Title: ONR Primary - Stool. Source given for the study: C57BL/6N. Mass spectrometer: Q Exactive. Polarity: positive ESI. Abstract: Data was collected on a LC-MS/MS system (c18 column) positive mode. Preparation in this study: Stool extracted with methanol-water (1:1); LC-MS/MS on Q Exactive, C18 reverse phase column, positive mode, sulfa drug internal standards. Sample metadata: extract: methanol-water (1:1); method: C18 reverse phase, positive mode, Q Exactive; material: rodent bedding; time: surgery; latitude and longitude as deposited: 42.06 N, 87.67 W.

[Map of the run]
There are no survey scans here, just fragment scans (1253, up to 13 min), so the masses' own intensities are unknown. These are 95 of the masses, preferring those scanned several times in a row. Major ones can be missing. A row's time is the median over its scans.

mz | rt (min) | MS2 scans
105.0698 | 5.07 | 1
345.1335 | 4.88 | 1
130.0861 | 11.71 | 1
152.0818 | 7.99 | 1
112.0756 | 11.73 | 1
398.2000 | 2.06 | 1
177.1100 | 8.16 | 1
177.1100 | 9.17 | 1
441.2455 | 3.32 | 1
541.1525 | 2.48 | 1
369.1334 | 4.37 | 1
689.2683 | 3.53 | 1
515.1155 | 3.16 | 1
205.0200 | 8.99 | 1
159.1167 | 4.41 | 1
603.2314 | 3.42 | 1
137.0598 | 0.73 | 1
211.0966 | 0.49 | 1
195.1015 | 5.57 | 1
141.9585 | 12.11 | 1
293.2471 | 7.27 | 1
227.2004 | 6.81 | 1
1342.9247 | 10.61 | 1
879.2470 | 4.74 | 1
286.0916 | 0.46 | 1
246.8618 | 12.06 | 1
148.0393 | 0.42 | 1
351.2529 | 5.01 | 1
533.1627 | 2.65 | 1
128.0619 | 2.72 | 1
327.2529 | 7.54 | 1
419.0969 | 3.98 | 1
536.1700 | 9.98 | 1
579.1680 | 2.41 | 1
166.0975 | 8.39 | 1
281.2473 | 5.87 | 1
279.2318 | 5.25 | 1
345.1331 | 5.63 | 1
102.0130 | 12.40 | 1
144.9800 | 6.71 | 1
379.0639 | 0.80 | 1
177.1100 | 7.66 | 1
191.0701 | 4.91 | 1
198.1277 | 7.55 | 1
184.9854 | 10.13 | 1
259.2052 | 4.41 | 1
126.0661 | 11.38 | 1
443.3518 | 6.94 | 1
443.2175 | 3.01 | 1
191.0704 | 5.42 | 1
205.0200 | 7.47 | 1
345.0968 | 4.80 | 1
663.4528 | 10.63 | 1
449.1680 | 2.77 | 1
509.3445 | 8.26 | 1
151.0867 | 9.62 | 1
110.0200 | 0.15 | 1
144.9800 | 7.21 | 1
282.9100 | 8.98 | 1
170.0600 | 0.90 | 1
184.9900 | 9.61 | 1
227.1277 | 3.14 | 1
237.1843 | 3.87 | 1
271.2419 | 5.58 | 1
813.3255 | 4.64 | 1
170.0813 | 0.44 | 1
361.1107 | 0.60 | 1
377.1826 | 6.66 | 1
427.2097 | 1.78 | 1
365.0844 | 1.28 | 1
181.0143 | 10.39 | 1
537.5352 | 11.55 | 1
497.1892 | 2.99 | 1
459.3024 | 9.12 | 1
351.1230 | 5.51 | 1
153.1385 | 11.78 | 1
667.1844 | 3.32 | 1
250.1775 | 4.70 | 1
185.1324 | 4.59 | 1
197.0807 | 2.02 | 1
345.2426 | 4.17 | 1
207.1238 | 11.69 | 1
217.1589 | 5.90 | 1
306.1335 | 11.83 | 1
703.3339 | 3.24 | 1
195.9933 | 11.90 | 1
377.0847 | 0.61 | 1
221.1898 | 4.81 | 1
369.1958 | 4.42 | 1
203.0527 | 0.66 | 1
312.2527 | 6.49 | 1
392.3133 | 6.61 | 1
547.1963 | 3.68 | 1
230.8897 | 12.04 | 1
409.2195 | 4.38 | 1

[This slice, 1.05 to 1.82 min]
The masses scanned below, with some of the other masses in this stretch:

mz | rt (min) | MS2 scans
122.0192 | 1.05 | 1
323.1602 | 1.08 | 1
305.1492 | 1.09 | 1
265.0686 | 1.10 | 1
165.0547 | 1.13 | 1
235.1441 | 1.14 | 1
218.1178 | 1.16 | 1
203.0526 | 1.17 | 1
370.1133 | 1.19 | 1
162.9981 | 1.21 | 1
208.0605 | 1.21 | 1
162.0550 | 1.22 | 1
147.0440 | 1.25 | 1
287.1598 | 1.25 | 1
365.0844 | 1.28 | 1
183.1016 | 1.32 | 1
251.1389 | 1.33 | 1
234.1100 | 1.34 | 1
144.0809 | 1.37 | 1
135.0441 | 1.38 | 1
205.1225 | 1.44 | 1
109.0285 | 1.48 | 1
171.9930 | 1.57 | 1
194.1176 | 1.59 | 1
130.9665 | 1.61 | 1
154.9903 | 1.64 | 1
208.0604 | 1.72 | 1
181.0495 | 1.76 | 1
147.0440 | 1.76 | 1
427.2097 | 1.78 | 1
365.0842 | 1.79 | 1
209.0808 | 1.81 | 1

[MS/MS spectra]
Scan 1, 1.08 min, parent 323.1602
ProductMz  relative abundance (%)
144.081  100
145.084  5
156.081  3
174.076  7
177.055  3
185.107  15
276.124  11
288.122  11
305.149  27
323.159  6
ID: C16H23N2O5+; most likely C16H22N2O5 as [M+H]+. No structure assigned.
Fragment ions: 323.159 C16H23N2O5+ precursor; 305.149 C16H21N2O4+; 288.122 C16H18NO4+; 185.107 C12H13N2+; 174.076 C7H12NO4+; 144.081 C10H10N+
Chance of each structure for C16H22N2O5 [M+H]+: OCC1OC(O)C(NCCc2c[nH]c3ccccc23)C(O)C1O (in silico), p=7%; NCCc1cn(C2OC(CO)C(O)C(O)C2O)c2ccccc12, p=6%; OCC1OC(NCCc2c[nH]c3ccccc23)C(O)C(O)C1O (in silico), p=3%; other, p=84%

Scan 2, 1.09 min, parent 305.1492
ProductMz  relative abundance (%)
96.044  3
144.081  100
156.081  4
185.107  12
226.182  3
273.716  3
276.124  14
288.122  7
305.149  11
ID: Comes out with scan 1, and together they fit one molecule, C16H22N2O5, as [M+H]+ there and [M+H-H2O]+ here. That would make the ion C16H21N2O4+.
Fragment ions: 305.149 C16H21N2O4+ precursor; 276.124 C15H18NO4+; 185.107 C12H13N2+; 156.081 C11H10N+; 144.081 C10H10N+

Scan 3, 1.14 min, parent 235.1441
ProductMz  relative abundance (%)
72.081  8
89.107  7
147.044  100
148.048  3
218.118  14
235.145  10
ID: C13H18N2O2, [M+H]+: Coumaroyl putrescin or an isomer (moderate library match). c1(C=CC(=O)NCCCCN)ccc(O)cc1.
Fragment ions: 235.145 C13H19N2O2+ precursor; 218.118 C13H16NO2+; 147.044 C9H7O2+; 89.107 C4H13N2+

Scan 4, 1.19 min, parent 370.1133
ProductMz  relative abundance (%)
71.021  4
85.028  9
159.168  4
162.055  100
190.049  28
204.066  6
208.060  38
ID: Composition C16H20NO9+; not identified further.
Fragment ions: 208.060 C10H10NO4+; 204.066 C11H10NO3+; 190.049 C10H8NO3+; 162.055 C9H8NO2+; 85.028 C4H5O2+

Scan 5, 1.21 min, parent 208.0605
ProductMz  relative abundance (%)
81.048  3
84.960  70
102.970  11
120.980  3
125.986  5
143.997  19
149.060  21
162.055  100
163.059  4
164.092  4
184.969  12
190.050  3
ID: Composition C10H10NO4+; not identified further. Possibly formed in the source.
Fragment ions: 162.055 C9H8NO2+; 149.060 C9H9O2+

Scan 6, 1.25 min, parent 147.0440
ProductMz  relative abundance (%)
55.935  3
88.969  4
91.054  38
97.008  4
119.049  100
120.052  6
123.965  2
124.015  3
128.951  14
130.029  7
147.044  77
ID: Composition C9H7O2+; not identified further.
Fragment ions: 147.044 C9H7O2+ precursor; 119.049 C8H7O+; 91.054 C7H7+

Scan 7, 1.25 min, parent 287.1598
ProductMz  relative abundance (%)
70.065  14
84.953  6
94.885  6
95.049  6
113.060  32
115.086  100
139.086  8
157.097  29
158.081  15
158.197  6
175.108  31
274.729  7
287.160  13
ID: C13H23N2O5+; most likely C13H22N2O5 as [M+H]+. No structure assigned. Class: Carboxylic acids and derivatives.
Fragment ions: 287.160 C13H23N2O5+ precursor; 175.108 C7H15N2O3+; 158.081 C7H12NO3+; 157.097 C7H13N2O2+; 139.086 C7H11N2O+; 115.086 C5H11N2O+; 113.060 C6H9O2+; 95.049 C6H7O+; 70.065 C4H8N+
Chance of each structure for C13H22N2O5 [M+H]+: CC(=O)NC(CCCNC(=O)C=C(C)CCO)C(=O)O (in silico), p=16%; CC(=O)CCCC(=O)NCCCC(NC(C)=O)C(=O)O (in silico), p=3%; other, p=81%

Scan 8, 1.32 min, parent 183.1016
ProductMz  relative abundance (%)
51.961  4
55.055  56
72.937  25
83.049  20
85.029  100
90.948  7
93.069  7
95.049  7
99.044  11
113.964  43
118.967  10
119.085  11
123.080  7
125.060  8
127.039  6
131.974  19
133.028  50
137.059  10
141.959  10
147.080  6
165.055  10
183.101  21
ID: Composition C10H15O3+; not identified further.
Fragment ions: 183.101 C10H15O3+ precursor; 147.080 C10H11O+; 137.059 C8H9O2+; 127.039 C6H7O3+; 125.060 C7H9O2+; 123.080 C8H11O+; 119.085 C9H11+; 99.044 C5H7O2+; 95.049 C6H7O+; 93.069 C7H9+; 85.029 C4H5O2+; 83.049 C5H7O+; 55.055 C4H7+

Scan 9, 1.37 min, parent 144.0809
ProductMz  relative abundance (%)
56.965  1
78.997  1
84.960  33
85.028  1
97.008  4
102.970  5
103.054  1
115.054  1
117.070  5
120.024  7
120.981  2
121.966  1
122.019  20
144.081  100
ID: Tentative composition C10H10N+. Another ion of the same compound would help confirm this.

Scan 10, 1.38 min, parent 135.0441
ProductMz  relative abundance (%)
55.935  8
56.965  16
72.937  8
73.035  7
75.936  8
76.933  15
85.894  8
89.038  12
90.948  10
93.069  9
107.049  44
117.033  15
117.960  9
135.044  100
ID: C8H7O2+; most likely C8H6O2 as [M+H]+. No structure assigned.

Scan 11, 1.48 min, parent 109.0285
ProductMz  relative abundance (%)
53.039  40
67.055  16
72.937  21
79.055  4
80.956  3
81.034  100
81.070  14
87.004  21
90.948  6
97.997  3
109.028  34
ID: Composition C6H5O2+; not identified further.
Fragment ions: 109.028 C6H5O2+ precursor; 81.034 C5H5O+; 53.039 C4H5+
Chance of each structure: 5-Hydroxymethyl-2-furancarboxaldehyde, O=Cc1ccc(CO)o1 as [M+H-H2O]+, p=9%; pyrylium-3-carbaldehyde, O=Cc1ccc[o+]c1 as [M]+, p=4%; 1,4-benzoquinone, O=C1C=CC(=O)C=C1 as [M+H]+, p=4%; 4-oxohexa-2,5-dienoic acid, C=CC(=O)C=CC(=O)O as [M+H-H2O]+, p=4%; other, p=79%

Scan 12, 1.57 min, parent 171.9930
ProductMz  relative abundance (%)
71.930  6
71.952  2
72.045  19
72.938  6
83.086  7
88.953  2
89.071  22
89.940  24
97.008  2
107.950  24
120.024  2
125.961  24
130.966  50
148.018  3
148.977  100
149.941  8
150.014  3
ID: Likely inorganic or metal-containing ion.

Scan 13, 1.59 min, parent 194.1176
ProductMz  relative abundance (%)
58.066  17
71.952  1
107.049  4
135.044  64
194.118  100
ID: [M]+ of C11H16NO2; a weak lead is (4-carboxyphenyl)methyl-trimethylazanium, C[N+](C)(C)Cc1ccc(C(=O)O)cc1 or something close to it.
Fragment ions: 194.118 C11H16NO2+ precursor; 135.044 C8H7O2+; 107.049 C7H7O+; 58.066 C3H8N+
Chance of each structure for C11H16NO2 [M]+: (4-carboxyphenyl)methyl-trimethylazanium, C[N+](C)(C)Cc1ccc(C(=O)O)cc1, p=50%; (3-carboxyphenyl)methyl-trimethylazanium, C[N+](C)(C)Cc1cccc(C(=O)O)c1, p=6%; other, p=44%

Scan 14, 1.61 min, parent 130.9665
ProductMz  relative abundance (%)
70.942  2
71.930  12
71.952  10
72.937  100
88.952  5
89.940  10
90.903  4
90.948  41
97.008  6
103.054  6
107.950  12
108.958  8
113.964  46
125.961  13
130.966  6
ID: Likely inorganic or metal-containing ion.

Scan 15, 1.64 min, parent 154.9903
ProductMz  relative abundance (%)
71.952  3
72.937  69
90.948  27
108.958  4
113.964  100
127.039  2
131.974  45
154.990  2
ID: Likely inorganic or metal-containing ion.

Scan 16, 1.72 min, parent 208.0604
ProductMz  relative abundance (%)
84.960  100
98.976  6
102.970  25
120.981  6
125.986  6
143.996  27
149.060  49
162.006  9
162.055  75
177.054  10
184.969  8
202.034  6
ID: Reads as calcium adduct ion (CaC4H14N3O4+).

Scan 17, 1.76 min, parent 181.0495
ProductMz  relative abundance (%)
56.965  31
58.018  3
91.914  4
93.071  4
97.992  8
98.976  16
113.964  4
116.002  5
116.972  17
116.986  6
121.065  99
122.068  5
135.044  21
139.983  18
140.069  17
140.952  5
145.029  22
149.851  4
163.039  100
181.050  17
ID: Likely Caffeic acid, O=C(O)C=Cc1ccc(O)c(O)c1 or a close isomer (C9H8O4, [M+H]+).
Fragment ions: 181.050 C9H9O4+ precursor; 163.039 C9H7O3+; 145.029 C9H5O2+; 135.044 C8H7O2+; 93.071 C7H9+
Chance of each structure for C9H8O4 [M+H]+: Caffeic acid, O=C(O)C=Cc1ccc(O)c(O)c1, p=21%; other, p=79%

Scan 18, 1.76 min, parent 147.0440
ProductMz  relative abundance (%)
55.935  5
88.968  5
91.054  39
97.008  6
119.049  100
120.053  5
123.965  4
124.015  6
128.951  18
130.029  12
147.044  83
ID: Composition C9H7O2+; not identified further.
Fragment ions: 147.044 C9H7O2+ precursor; 119.049 C8H7O+; 91.054 C7H7+

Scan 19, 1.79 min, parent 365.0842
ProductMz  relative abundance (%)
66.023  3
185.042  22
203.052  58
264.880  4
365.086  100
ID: Tentative composition C15H18NaO9+. Another ion of the same compound would help confirm this.
Fragment ions: 365.086 C15H18NaO9+ precursor; 203.052 C6H12NaO6+; 185.042 C6H10NaO5+

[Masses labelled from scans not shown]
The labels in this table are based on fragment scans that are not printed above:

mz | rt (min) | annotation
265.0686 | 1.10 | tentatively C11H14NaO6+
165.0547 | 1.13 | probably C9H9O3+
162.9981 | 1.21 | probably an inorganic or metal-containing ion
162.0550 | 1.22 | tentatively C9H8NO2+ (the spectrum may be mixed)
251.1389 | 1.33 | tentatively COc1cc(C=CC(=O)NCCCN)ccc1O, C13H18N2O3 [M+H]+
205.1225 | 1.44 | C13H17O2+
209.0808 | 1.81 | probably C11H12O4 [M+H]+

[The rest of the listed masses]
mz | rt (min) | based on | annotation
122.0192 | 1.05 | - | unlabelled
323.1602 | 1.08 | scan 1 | probably C16H22N2O5 [M+H]+
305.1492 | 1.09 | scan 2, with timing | probably [M+H-H2O]+ of the molecule that gives 323.1602 (C16H22N2O5)
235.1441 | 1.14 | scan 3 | tentatively Coumaroyl putrescin or an isomer, C13H18N2O2 [M+H]+
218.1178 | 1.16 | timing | probably [M+H-NH3]+ of the molecule that gives 235.1441 (tentatively Coumaroyl putrescin or an isomer)
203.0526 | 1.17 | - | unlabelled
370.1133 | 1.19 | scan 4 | C16H20NO9+
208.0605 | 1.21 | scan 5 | probably C10H10NO4+
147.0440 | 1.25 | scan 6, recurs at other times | C9H7O2+ (perhaps background, or a peak's tail)
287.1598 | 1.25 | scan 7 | probably C13H22N2O5 [M+H]+
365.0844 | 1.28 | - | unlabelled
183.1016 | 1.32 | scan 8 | C10H15O3+
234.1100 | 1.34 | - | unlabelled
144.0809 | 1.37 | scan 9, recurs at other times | tentatively C10H10N+ (perhaps background, or a peak's tail)
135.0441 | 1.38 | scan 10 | probably C8H6O2 [M+H]+
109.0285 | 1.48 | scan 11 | C6H5O2+
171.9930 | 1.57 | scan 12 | probably an inorganic or metal-containing ion
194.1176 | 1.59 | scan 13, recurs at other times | tentatively (4-carboxyphenyl)methyl-trimethylazanium or an isomer, C11H16NO2 [M]+, usually a lab contaminant (perhaps background, or a peak's tail)
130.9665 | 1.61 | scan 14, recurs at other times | probably an inorganic or metal-containing ion (perhaps background, or a peak's tail)
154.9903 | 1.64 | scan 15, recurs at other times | probably an inorganic or metal-containing ion (perhaps background, or a peak's tail)
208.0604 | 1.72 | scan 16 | probably a calcium adduct ion
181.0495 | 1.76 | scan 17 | likely Caffeic acid or an isomer, C9H8O4 [M+H]+
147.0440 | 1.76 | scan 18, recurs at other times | C9H7O2+ (perhaps background, or a peak's tail)
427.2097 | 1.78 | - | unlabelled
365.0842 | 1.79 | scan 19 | tentatively C15H18NaO9+

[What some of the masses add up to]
- At 1.08 min, 2 masses probably come from one molecule, C16H22N2O5: 323.1602 [M+H]+ and 305.1492 [M+H-H2O]+.
- At 1.14 min, 2 masses probably come from one molecule, tentatively Coumaroyl putrescin or an isomer (C13H18N2O2): 235.1441 [M+H]+ and 218.1178 [M+H-NH3]+.